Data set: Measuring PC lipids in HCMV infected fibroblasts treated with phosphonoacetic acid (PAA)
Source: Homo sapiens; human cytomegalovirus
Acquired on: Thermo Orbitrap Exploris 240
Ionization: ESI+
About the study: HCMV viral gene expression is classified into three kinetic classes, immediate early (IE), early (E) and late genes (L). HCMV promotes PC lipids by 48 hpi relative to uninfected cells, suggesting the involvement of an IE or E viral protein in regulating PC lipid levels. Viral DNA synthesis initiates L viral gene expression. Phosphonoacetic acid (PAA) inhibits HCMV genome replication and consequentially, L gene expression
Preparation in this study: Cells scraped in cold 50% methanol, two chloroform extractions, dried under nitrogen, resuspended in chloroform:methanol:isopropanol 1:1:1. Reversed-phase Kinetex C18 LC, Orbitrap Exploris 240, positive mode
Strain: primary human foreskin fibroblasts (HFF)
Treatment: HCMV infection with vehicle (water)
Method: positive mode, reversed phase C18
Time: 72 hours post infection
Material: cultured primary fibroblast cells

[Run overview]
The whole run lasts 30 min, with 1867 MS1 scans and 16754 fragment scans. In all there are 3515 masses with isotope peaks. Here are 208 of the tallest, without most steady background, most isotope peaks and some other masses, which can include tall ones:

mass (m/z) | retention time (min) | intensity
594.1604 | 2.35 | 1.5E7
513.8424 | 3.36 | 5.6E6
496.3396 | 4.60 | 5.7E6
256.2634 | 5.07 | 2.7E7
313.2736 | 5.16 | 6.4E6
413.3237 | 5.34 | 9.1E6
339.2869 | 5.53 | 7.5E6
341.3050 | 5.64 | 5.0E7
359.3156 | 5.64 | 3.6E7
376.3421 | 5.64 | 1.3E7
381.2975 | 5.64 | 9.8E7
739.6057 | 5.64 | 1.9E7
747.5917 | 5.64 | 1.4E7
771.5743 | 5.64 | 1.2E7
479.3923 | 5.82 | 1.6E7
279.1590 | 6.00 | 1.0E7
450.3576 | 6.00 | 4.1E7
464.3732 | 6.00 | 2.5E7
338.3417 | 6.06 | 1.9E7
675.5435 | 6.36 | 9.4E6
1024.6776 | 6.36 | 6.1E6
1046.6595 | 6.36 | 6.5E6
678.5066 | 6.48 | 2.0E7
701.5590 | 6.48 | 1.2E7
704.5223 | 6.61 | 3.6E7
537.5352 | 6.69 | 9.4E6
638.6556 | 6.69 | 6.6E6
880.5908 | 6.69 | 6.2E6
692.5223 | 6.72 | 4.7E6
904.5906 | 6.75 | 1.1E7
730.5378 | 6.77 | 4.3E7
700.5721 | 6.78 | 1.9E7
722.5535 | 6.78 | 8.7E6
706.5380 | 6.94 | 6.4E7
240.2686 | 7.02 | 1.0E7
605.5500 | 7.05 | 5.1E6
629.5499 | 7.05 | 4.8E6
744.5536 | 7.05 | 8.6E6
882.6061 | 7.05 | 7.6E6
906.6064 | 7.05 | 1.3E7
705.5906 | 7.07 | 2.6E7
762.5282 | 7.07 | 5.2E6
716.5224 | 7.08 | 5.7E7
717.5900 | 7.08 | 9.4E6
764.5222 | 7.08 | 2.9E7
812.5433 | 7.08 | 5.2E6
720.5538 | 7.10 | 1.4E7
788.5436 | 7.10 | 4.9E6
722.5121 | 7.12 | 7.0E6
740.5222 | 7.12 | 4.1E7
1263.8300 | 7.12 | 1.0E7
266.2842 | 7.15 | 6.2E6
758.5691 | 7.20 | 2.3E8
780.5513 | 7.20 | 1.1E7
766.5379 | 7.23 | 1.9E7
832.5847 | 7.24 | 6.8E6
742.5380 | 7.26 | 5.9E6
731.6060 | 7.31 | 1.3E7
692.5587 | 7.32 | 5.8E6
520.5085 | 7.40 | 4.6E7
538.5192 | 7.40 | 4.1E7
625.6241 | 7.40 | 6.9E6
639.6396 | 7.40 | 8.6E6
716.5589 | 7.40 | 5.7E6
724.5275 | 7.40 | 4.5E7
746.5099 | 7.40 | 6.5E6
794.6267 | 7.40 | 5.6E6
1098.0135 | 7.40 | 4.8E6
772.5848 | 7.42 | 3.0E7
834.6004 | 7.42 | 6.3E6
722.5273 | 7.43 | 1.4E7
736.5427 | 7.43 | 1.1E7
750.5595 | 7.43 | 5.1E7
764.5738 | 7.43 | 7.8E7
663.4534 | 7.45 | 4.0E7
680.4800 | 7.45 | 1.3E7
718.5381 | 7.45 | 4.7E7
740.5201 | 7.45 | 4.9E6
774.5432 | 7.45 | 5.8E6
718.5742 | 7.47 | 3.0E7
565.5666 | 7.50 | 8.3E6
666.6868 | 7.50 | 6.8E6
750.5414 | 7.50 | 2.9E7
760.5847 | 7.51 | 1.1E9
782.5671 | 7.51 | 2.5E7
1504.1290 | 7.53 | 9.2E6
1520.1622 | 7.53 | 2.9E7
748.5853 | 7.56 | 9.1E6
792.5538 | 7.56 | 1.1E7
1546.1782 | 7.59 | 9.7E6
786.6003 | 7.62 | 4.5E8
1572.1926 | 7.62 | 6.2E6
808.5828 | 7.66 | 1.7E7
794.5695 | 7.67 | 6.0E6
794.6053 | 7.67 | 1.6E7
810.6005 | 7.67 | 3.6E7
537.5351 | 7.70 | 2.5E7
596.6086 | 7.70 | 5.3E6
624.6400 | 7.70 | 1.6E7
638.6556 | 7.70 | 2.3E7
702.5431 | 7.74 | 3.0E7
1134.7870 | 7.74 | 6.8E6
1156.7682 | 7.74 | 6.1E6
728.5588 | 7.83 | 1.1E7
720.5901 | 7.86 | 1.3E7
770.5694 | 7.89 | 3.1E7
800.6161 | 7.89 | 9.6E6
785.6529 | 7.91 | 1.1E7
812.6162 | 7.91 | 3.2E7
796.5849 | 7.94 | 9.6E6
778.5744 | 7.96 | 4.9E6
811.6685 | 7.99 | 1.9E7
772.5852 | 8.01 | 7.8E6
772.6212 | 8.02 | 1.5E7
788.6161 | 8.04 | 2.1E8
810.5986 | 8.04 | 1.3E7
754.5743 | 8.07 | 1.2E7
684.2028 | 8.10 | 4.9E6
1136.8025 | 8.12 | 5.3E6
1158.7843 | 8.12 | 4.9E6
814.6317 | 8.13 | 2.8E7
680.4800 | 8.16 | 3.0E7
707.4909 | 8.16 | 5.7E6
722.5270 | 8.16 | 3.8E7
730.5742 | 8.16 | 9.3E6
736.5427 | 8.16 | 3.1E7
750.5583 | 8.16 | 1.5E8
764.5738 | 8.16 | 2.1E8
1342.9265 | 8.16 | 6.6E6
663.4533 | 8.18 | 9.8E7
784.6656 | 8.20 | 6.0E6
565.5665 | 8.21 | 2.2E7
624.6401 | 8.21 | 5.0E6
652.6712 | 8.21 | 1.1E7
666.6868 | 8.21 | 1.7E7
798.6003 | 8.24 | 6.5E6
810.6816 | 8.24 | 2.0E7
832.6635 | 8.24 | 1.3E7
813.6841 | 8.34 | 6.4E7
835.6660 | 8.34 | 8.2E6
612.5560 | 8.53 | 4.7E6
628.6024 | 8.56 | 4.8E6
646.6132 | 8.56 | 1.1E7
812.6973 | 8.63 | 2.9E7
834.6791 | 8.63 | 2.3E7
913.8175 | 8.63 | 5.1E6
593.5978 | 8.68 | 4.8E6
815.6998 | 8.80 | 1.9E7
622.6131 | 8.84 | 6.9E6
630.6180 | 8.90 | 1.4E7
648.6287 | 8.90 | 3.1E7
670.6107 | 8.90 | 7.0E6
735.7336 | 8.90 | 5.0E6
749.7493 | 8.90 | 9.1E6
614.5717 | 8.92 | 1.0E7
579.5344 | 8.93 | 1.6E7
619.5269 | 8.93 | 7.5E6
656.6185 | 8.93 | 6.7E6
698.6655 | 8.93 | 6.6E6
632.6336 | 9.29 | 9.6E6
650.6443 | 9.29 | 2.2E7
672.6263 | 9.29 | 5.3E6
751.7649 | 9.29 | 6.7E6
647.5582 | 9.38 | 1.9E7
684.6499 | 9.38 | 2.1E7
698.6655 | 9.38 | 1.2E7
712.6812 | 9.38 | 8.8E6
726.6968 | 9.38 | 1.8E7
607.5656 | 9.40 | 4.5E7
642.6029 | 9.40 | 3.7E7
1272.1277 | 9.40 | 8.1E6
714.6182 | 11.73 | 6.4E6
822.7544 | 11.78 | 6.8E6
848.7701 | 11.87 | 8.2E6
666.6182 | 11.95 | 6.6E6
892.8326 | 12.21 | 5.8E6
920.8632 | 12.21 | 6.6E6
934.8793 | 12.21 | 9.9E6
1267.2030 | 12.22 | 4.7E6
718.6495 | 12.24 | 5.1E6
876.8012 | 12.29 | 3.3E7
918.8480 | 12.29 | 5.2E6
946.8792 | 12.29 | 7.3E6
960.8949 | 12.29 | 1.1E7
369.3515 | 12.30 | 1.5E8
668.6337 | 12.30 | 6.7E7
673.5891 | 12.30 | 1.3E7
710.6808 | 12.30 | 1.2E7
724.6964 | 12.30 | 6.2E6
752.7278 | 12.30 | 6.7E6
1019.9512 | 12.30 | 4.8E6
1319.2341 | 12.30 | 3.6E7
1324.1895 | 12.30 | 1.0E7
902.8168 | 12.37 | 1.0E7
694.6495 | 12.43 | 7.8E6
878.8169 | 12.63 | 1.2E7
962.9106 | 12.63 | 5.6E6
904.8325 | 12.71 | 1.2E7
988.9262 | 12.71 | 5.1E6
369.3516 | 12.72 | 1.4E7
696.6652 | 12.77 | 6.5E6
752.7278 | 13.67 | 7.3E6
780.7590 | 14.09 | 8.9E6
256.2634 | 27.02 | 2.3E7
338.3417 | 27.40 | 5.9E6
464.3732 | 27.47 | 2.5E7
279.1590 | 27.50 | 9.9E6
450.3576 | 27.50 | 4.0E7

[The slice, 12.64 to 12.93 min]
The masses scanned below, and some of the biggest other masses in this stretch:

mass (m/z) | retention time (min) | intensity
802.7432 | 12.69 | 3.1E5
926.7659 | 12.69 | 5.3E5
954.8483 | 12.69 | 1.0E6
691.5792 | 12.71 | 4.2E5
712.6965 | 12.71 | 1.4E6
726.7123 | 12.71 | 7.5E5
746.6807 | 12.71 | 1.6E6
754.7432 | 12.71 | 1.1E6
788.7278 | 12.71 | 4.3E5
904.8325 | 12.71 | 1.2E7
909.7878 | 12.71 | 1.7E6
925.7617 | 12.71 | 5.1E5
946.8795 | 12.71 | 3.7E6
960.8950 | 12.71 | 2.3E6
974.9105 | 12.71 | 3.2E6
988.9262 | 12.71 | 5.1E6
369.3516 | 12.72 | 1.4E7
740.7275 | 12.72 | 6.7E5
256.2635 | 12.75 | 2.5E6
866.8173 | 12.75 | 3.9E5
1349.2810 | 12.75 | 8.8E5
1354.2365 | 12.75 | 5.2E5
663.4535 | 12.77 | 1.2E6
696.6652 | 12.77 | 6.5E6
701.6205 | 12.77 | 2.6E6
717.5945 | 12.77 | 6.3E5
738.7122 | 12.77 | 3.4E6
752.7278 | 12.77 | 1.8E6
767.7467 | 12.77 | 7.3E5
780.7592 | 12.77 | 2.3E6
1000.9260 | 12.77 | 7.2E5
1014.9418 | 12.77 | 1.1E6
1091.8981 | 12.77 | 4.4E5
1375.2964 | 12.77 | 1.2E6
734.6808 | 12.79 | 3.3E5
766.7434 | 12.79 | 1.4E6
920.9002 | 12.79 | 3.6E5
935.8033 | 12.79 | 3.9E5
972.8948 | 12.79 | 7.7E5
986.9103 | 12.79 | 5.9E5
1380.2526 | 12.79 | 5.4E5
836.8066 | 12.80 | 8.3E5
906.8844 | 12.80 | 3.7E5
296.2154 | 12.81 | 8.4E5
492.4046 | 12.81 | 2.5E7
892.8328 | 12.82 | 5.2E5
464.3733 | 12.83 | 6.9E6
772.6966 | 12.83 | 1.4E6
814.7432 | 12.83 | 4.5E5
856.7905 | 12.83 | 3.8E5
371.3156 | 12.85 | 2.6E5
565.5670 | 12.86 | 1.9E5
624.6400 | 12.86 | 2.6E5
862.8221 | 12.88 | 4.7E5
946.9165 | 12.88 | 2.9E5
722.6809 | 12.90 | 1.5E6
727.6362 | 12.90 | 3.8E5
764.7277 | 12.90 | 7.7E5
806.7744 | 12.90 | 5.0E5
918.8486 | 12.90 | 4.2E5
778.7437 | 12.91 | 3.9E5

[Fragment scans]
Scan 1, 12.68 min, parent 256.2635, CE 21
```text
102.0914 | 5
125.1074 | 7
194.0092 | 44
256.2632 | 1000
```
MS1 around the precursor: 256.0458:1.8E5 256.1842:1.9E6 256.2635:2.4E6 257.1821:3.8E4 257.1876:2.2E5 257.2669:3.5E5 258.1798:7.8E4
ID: Ion formula C16H34NO+; adduct and structure open. Possibly formed in the source.

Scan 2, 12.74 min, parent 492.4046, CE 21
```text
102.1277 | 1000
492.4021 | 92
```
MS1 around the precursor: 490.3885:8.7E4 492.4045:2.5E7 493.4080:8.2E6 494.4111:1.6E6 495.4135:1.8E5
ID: Best ion formula, uncertain: C30H54NO4+. A better scan would help confirm this. Estimated probability 0.80.

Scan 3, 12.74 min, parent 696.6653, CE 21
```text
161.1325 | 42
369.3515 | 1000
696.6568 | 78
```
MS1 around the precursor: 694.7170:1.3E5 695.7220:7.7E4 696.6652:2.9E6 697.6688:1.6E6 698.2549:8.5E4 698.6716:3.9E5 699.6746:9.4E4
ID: Lipid: CE 20:1 (C47H82O2, [M+NH4]+).
Fragment ions:
  696.6568 = C47H86NO2+ (precursor)
  369.3515 = C27H45+
  161.1325 = C12H17+

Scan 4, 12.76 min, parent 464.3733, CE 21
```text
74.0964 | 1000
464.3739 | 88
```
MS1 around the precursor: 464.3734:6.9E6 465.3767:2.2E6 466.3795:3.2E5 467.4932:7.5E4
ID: Best ion formula, uncertain: C28H50NO4+. Estimated probability 0.78.
Fragment ions:
  464.3739 = C28H50NO4+ (precursor)
  74.0964 = C4H12N+

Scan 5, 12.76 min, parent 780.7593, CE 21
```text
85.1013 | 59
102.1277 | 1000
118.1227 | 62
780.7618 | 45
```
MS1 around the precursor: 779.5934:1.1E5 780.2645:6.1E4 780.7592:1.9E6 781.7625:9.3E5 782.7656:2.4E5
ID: Best ion formula, uncertain: C53H98NO2+. Estimated probability 0.64.
Fragment ions:
  780.7618 = C53H98NO2+ (precursor)
  85.1013 = C6H13+

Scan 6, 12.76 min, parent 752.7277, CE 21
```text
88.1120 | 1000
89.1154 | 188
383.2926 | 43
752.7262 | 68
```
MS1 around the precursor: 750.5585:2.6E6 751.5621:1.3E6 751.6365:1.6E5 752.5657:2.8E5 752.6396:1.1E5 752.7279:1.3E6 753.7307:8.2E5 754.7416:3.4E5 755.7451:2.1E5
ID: Ion formula C51H94NO2+; adduct and structure open. Estimated probability 0.95. Class: Steroids and steroid derivatives. A better scan would help confirm this.

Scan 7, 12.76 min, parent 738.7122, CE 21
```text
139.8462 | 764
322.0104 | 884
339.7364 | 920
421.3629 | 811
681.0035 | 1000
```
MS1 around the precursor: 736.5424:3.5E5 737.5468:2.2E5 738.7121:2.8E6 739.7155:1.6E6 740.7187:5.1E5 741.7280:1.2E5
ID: Best ion formula, uncertain: C50H92NO2+. A better scan would help confirm this. Some main peaks are unassigned, so the spectrum may be mixed.

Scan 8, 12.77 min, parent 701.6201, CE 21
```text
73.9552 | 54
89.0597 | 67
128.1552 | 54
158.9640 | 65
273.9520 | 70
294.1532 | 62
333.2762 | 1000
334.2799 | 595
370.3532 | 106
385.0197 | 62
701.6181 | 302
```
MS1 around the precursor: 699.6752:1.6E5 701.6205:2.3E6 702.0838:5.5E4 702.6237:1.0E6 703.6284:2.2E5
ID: Comes out with scan 3, and together they fit one molecule, C47H82O2, as [M+NH4]+ there and [M+Na]+ here. A weak lead: CE 20:1, C47H82O2, [M+Na]+. This ion alone may not settle the call. Estimated probability 0.90.
Fragment ions:
  701.6181 = C47H82NaO2+ (precursor)
  333.2762 = C20H38NaO2+

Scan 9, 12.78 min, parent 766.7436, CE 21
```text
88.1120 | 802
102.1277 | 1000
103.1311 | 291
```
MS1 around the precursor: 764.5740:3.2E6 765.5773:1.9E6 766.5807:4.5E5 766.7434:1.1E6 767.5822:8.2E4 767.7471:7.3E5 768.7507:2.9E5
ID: Best ion formula, uncertain: C52H96NO2+. Estimated probability 0.67.

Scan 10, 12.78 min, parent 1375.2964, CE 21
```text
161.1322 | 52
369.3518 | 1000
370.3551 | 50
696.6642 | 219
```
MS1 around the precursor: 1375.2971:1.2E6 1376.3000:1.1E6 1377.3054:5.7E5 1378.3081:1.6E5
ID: Elutes with scan 3, and the two masses fit one molecule, C47H82O2, as [M+NH4]+ there and [2M+NH4]+ here. A weak lead: CE 20:1, C47H82O2, [2M+NH4]+. This ion alone may not settle the call. Estimated probability 0.59.
Fragment ions:
  369.3518 = C27H45+
  161.1322 = C12H17+

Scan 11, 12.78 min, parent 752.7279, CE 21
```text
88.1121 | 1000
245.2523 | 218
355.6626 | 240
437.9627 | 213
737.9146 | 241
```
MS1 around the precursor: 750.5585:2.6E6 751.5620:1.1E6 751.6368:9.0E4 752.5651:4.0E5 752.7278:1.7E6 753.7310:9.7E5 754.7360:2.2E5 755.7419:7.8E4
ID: Best ion formula, uncertain: C51H94NO2+. Estimated probability 0.69.

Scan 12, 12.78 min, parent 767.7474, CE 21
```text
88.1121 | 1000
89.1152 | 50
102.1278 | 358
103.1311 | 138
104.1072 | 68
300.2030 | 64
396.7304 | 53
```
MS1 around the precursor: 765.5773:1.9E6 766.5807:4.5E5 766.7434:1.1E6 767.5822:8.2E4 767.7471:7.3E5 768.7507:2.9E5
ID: Not annotated.

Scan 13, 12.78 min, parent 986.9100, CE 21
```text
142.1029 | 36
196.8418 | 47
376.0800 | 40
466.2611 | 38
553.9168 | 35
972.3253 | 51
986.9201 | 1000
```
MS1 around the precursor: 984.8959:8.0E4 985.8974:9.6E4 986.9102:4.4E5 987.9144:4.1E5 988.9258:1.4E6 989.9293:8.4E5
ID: Best ion formula, uncertain: C63H120NO6+. A better scan would help confirm this.

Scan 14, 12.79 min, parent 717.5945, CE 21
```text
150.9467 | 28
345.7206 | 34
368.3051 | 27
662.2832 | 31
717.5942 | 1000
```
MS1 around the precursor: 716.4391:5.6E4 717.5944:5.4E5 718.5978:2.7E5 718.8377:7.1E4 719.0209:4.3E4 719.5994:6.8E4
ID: Appears at about the same time as scan 3, and the two masses fit one molecule, C47H82O2, as [M+NH4]+ there and [M+K]+ here. The ion is then C47H82KO2+.

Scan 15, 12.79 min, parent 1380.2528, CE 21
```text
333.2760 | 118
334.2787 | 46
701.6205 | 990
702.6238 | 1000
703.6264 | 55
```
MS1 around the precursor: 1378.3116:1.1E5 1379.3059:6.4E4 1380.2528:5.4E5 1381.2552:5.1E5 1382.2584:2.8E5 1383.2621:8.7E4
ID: Appears at about the same time as scan 3, and together they fit one molecule, C47H82O2, as [M+NH4]+ there and [2M+Na]+ here. The ion is then C94H164NaO4+.

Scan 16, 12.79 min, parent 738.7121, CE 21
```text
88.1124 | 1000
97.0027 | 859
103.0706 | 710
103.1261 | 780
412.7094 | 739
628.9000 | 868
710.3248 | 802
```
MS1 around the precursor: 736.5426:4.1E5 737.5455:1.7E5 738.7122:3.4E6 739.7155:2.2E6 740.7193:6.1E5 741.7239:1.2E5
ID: Best ion formula, uncertain: C50H92NO2+. Some main peaks are unassigned, so the spectrum may be mixed.

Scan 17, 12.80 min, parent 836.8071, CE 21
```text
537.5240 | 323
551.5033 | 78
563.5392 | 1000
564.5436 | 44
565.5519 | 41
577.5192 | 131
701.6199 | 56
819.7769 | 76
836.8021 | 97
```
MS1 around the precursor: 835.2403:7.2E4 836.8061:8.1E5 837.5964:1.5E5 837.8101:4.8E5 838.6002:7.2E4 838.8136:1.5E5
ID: Best ion formula, uncertain: C53H106NO5+.
Fragment ions:
  836.8021 = C53H106NO5+ (precursor)
  563.5392 = C37H71O3+
  551.5033 = C35H67O4+
  537.5240 = C35H69O3+

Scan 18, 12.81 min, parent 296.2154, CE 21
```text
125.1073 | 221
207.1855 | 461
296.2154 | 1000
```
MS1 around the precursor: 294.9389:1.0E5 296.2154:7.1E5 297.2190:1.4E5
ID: Formula candidates: C16H30N3S+ 0.80. The first would be C16H29N3S as [M+H]+. Assuming C16H30N3S+: assigned product ions: 207.1855 C13H23N2+, 125.1073 C7H13N2+.

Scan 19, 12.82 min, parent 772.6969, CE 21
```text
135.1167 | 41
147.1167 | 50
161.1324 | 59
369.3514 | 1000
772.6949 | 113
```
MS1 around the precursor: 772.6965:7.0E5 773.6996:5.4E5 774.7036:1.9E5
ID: Likely the lipid CE 26:5 (C53H86O2, [M+NH4]+). Estimated probability 0.72.
Fragment ions:
  772.6949 = C53H90NO2+ (precursor)
  369.3514 = C27H45+
  161.1324 = C12H17+
  147.1167 = C11H15+
  135.1167 = C10H15+

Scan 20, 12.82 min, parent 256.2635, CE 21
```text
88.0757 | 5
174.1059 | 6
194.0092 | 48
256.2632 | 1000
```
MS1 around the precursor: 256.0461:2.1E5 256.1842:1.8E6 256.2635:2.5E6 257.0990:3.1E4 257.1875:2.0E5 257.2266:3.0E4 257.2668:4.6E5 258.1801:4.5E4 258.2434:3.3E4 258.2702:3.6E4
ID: Best ion formula, uncertain: C16H34NO+. Possibly formed in the source.

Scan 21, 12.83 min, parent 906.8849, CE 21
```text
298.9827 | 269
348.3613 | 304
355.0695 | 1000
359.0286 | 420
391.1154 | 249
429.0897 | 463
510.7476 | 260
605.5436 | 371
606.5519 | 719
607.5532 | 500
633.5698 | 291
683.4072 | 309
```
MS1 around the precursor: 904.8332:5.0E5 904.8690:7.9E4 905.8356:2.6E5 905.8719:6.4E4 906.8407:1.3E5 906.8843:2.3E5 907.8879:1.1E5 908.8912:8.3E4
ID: Best ion formula, uncertain: C58H116NO5+.

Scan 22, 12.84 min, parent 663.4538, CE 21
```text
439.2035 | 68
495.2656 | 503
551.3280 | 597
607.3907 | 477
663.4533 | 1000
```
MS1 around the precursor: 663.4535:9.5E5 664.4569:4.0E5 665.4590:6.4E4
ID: Likely Tris(2,4-di-tert-butylphenyl)phosphate, CC(C)(C)c1ccc(OP(=O)(Oc2ccc(C(C)(C)C)cc2C(C)(C)C)Oc2ccc(C(C)(C)C)cc2C(C)(C)C)c(C(C)(C)C)c1 (C42H63O4P, [M+H]+). Estimated probability 0.81. Class: Organic phosphoric acids and derivatives.
Fragment ions:
  663.4533 = C42H64O4P+ (precursor)
  607.3907 = C38H56O4P+
  551.3280 = C34H48O4P+
  495.2656 = C30H40O4P+
  439.2035 = C26H32O4P+
Structure candidates for C42H63O4P [M+H]+, most likely first:
  Tris(2,4-di-tert-butylphenyl)phosphate, CC(C)(C)c1ccc(OP(=O)(Oc2ccc(C(C)(C)C)cc2C(C)(C)C)Oc2ccc(C(C)(C)C)cc2C(C)(C)C)c(C(C)(C)C)c1 (0.81)
  none of these (0.19)

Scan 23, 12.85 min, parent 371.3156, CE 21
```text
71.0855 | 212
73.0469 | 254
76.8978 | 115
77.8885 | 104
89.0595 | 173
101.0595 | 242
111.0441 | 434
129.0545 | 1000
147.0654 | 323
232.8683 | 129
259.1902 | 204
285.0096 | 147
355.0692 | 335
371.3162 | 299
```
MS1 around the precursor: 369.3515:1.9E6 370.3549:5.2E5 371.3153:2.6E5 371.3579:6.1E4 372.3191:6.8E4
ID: Likely Di(2-ethylhexyl) adipate, CCCCC(CC)COC(=O)CCCCC(=O)OCC(CC)CCCC (C22H42O4, [M+H]+). Estimated probability 0.89. Class: Fatty Acyls.
Fragment ions:
  371.3162 = C22H43O4+ (precursor)
  259.1902 = C14H27O4+ (piece *OC(=O)CCCCC(=O)OCC(CC)CCCC)
  147.0654 = C6H11O4+
  129.0545 = C6H9O3+
  111.0441 = C6H7O2+
  101.0595 = C5H9O2+
  71.0855 = C5H11+
Structure candidates for C22H42O4 [M+H]+, most likely first:
  Di(2-ethylhexyl) adipate, CCCCC(CC)COC(=O)CCCCC(=O)OCC(CC)CCCC (0.89)
  Dioctyl adipate, CCCCCCCCOC(=O)CCCCC(=O)OCCCCCCCC (0.03)
  none of these (0.08)

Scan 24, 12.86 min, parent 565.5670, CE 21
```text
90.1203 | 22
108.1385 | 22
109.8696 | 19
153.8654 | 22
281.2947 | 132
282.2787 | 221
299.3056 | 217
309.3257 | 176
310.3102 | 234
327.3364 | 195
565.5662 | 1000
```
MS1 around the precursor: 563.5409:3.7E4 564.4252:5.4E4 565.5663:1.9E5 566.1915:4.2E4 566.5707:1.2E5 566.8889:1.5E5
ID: Likely N-[2-(hexadecanoylamino)ethyl]octadecanamide, CCCCCCCCCCCCCCCCCC(=O)NCCNC(=O)CCCCCCCCCCCCCCC or a close isomer (C36H72N2O2, [M+H]+). Estimated probability 0.72.
Fragment ions:
  565.5662 = C36H73N2O2+ (precursor)
  327.3364 = C20H43N2O+
  310.3102 = C20H40NO+
  309.3257 = C20H41N2+
  299.3056 = C18H39N2O+
  282.2787 = C18H36NO+
  281.2947 = C18H37N2+

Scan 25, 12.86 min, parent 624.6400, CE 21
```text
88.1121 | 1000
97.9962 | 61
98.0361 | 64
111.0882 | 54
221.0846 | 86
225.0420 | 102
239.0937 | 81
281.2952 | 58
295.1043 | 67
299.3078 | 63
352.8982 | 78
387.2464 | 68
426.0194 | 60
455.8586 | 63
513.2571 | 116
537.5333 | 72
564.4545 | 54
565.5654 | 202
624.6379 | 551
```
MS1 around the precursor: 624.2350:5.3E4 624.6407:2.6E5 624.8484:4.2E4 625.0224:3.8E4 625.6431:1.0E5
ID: Precursor loses C3H9N to 565.5654. Formula candidates: C39H82N3O2+ 0.12.

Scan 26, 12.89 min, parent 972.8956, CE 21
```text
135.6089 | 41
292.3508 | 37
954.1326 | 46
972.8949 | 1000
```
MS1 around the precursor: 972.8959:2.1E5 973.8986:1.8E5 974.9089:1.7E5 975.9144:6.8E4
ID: Best ion formula, uncertain: C62H118NO6+. A better scan would help confirm this.

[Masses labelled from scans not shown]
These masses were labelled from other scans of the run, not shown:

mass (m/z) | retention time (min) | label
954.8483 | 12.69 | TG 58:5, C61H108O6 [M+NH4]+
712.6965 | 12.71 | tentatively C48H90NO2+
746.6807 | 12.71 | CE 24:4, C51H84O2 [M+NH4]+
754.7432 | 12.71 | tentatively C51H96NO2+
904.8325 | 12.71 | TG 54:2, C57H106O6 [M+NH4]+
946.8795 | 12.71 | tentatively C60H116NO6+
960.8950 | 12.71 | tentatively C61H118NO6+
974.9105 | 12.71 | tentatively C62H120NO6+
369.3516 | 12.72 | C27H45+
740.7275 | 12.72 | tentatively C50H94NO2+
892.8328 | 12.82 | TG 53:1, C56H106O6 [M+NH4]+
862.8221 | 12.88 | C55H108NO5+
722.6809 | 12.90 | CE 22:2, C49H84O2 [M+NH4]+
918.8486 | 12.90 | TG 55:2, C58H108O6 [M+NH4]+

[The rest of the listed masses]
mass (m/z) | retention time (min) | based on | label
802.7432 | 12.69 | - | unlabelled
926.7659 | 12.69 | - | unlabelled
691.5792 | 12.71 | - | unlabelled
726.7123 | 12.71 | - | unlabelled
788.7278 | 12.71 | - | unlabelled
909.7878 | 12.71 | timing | probably [M+Na]+ of the molecule that gives 904.8325 (TG 54:2)
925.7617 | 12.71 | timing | probably [M+K]+ of the molecule that gives 904.8325 (TG 54:2)
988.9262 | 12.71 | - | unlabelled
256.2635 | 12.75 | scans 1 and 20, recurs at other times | probably C16H34NO+ (perhaps background, or a peak's tail)
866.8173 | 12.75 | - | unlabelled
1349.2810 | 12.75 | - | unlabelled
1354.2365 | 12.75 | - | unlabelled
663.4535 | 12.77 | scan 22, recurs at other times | likely Tris(2,4-di-tert-butylphenyl)phosphate, C42H63O4P [M+H]+, usually a lab contaminant (perhaps background, or a peak's tail)
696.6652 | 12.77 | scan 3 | CE 20:1, C47H82O2 [M+NH4]+
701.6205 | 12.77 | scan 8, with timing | probably [M+Na]+ of the molecule that gives 696.6652 (CE 20:1)
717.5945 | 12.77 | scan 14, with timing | probably [M+K]+ of the molecule that gives 696.6652 (CE 20:1)
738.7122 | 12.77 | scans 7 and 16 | tentatively C50H92NO2+ (the spectrum may be mixed)
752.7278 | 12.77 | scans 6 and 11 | probably C51H94NO2+
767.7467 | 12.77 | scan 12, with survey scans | probably an isotope peak of 766.7434
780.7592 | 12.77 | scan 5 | tentatively C53H98NO2+
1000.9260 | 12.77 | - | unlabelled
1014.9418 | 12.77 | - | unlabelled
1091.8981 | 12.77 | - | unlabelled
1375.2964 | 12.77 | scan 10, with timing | probably [2M+NH4]+ of the molecule that gives 696.6652 (CE 20:1)
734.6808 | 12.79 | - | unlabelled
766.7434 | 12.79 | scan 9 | tentatively C52H96NO2+
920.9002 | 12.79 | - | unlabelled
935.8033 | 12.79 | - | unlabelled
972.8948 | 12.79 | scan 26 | tentatively C62H118NO6+
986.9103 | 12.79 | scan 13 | tentatively C63H120NO6+
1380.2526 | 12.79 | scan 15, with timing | probably [2M+Na]+ of the molecule that gives 696.6652 (CE 20:1)
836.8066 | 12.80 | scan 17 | tentatively C53H106NO5+
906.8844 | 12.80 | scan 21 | tentatively C58H116NO5+
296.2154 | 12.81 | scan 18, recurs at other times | unlabelled (perhaps background, or a peak's tail)
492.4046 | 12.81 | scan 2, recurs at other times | tentatively C30H54NO4+ (perhaps background, or a peak's tail)
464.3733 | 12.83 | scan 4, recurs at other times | tentatively C28H50NO4+ (perhaps background, or a peak's tail)
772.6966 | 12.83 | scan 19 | likely CE 26:5, C53H86O2 [M+NH4]+
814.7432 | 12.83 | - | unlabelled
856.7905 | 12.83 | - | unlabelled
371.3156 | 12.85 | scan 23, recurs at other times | likely Di(2-ethylhexyl) adipate, C22H42O4 [M+H]+, usually a lab contaminant (perhaps background, or a peak's tail)
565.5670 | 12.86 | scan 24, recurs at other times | likely N-[2-(hexadecanoylamino)ethyl]octadecanamide or an isomer, C36H72N2O2 [M+H]+, usually a lab contaminant (perhaps background, or a peak's tail)
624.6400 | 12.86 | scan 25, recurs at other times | unlabelled (perhaps background, or a peak's tail)
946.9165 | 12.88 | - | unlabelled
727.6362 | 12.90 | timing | probably [M+Na]+ of the molecule that gives 722.6809 (CE 22:2)
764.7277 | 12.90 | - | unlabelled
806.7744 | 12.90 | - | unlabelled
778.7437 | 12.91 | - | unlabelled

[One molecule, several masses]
- At 12.71 min, 3 masses probably come from one molecule, TG 54:2 (C57H106O6): 904.8325 [M+NH4]+, 909.7878 [M+Na]+ and 925.7617 [M+K]+.
- At 12.77 min, 5 masses probably come from one molecule, CE 20:1 (C47H82O2): 696.6652 [M+NH4]+, 701.6205 [M+Na]+, 717.5945 [M+K]+, 1380.2526 [2M+Na]+ and 1375.2964 [2M+NH4]+.
- At 12.90 min, 2 masses probably come from one molecule, CE 22:2 (C49H84O2): 722.6809 [M+NH4]+ and 727.6362 [M+Na]+.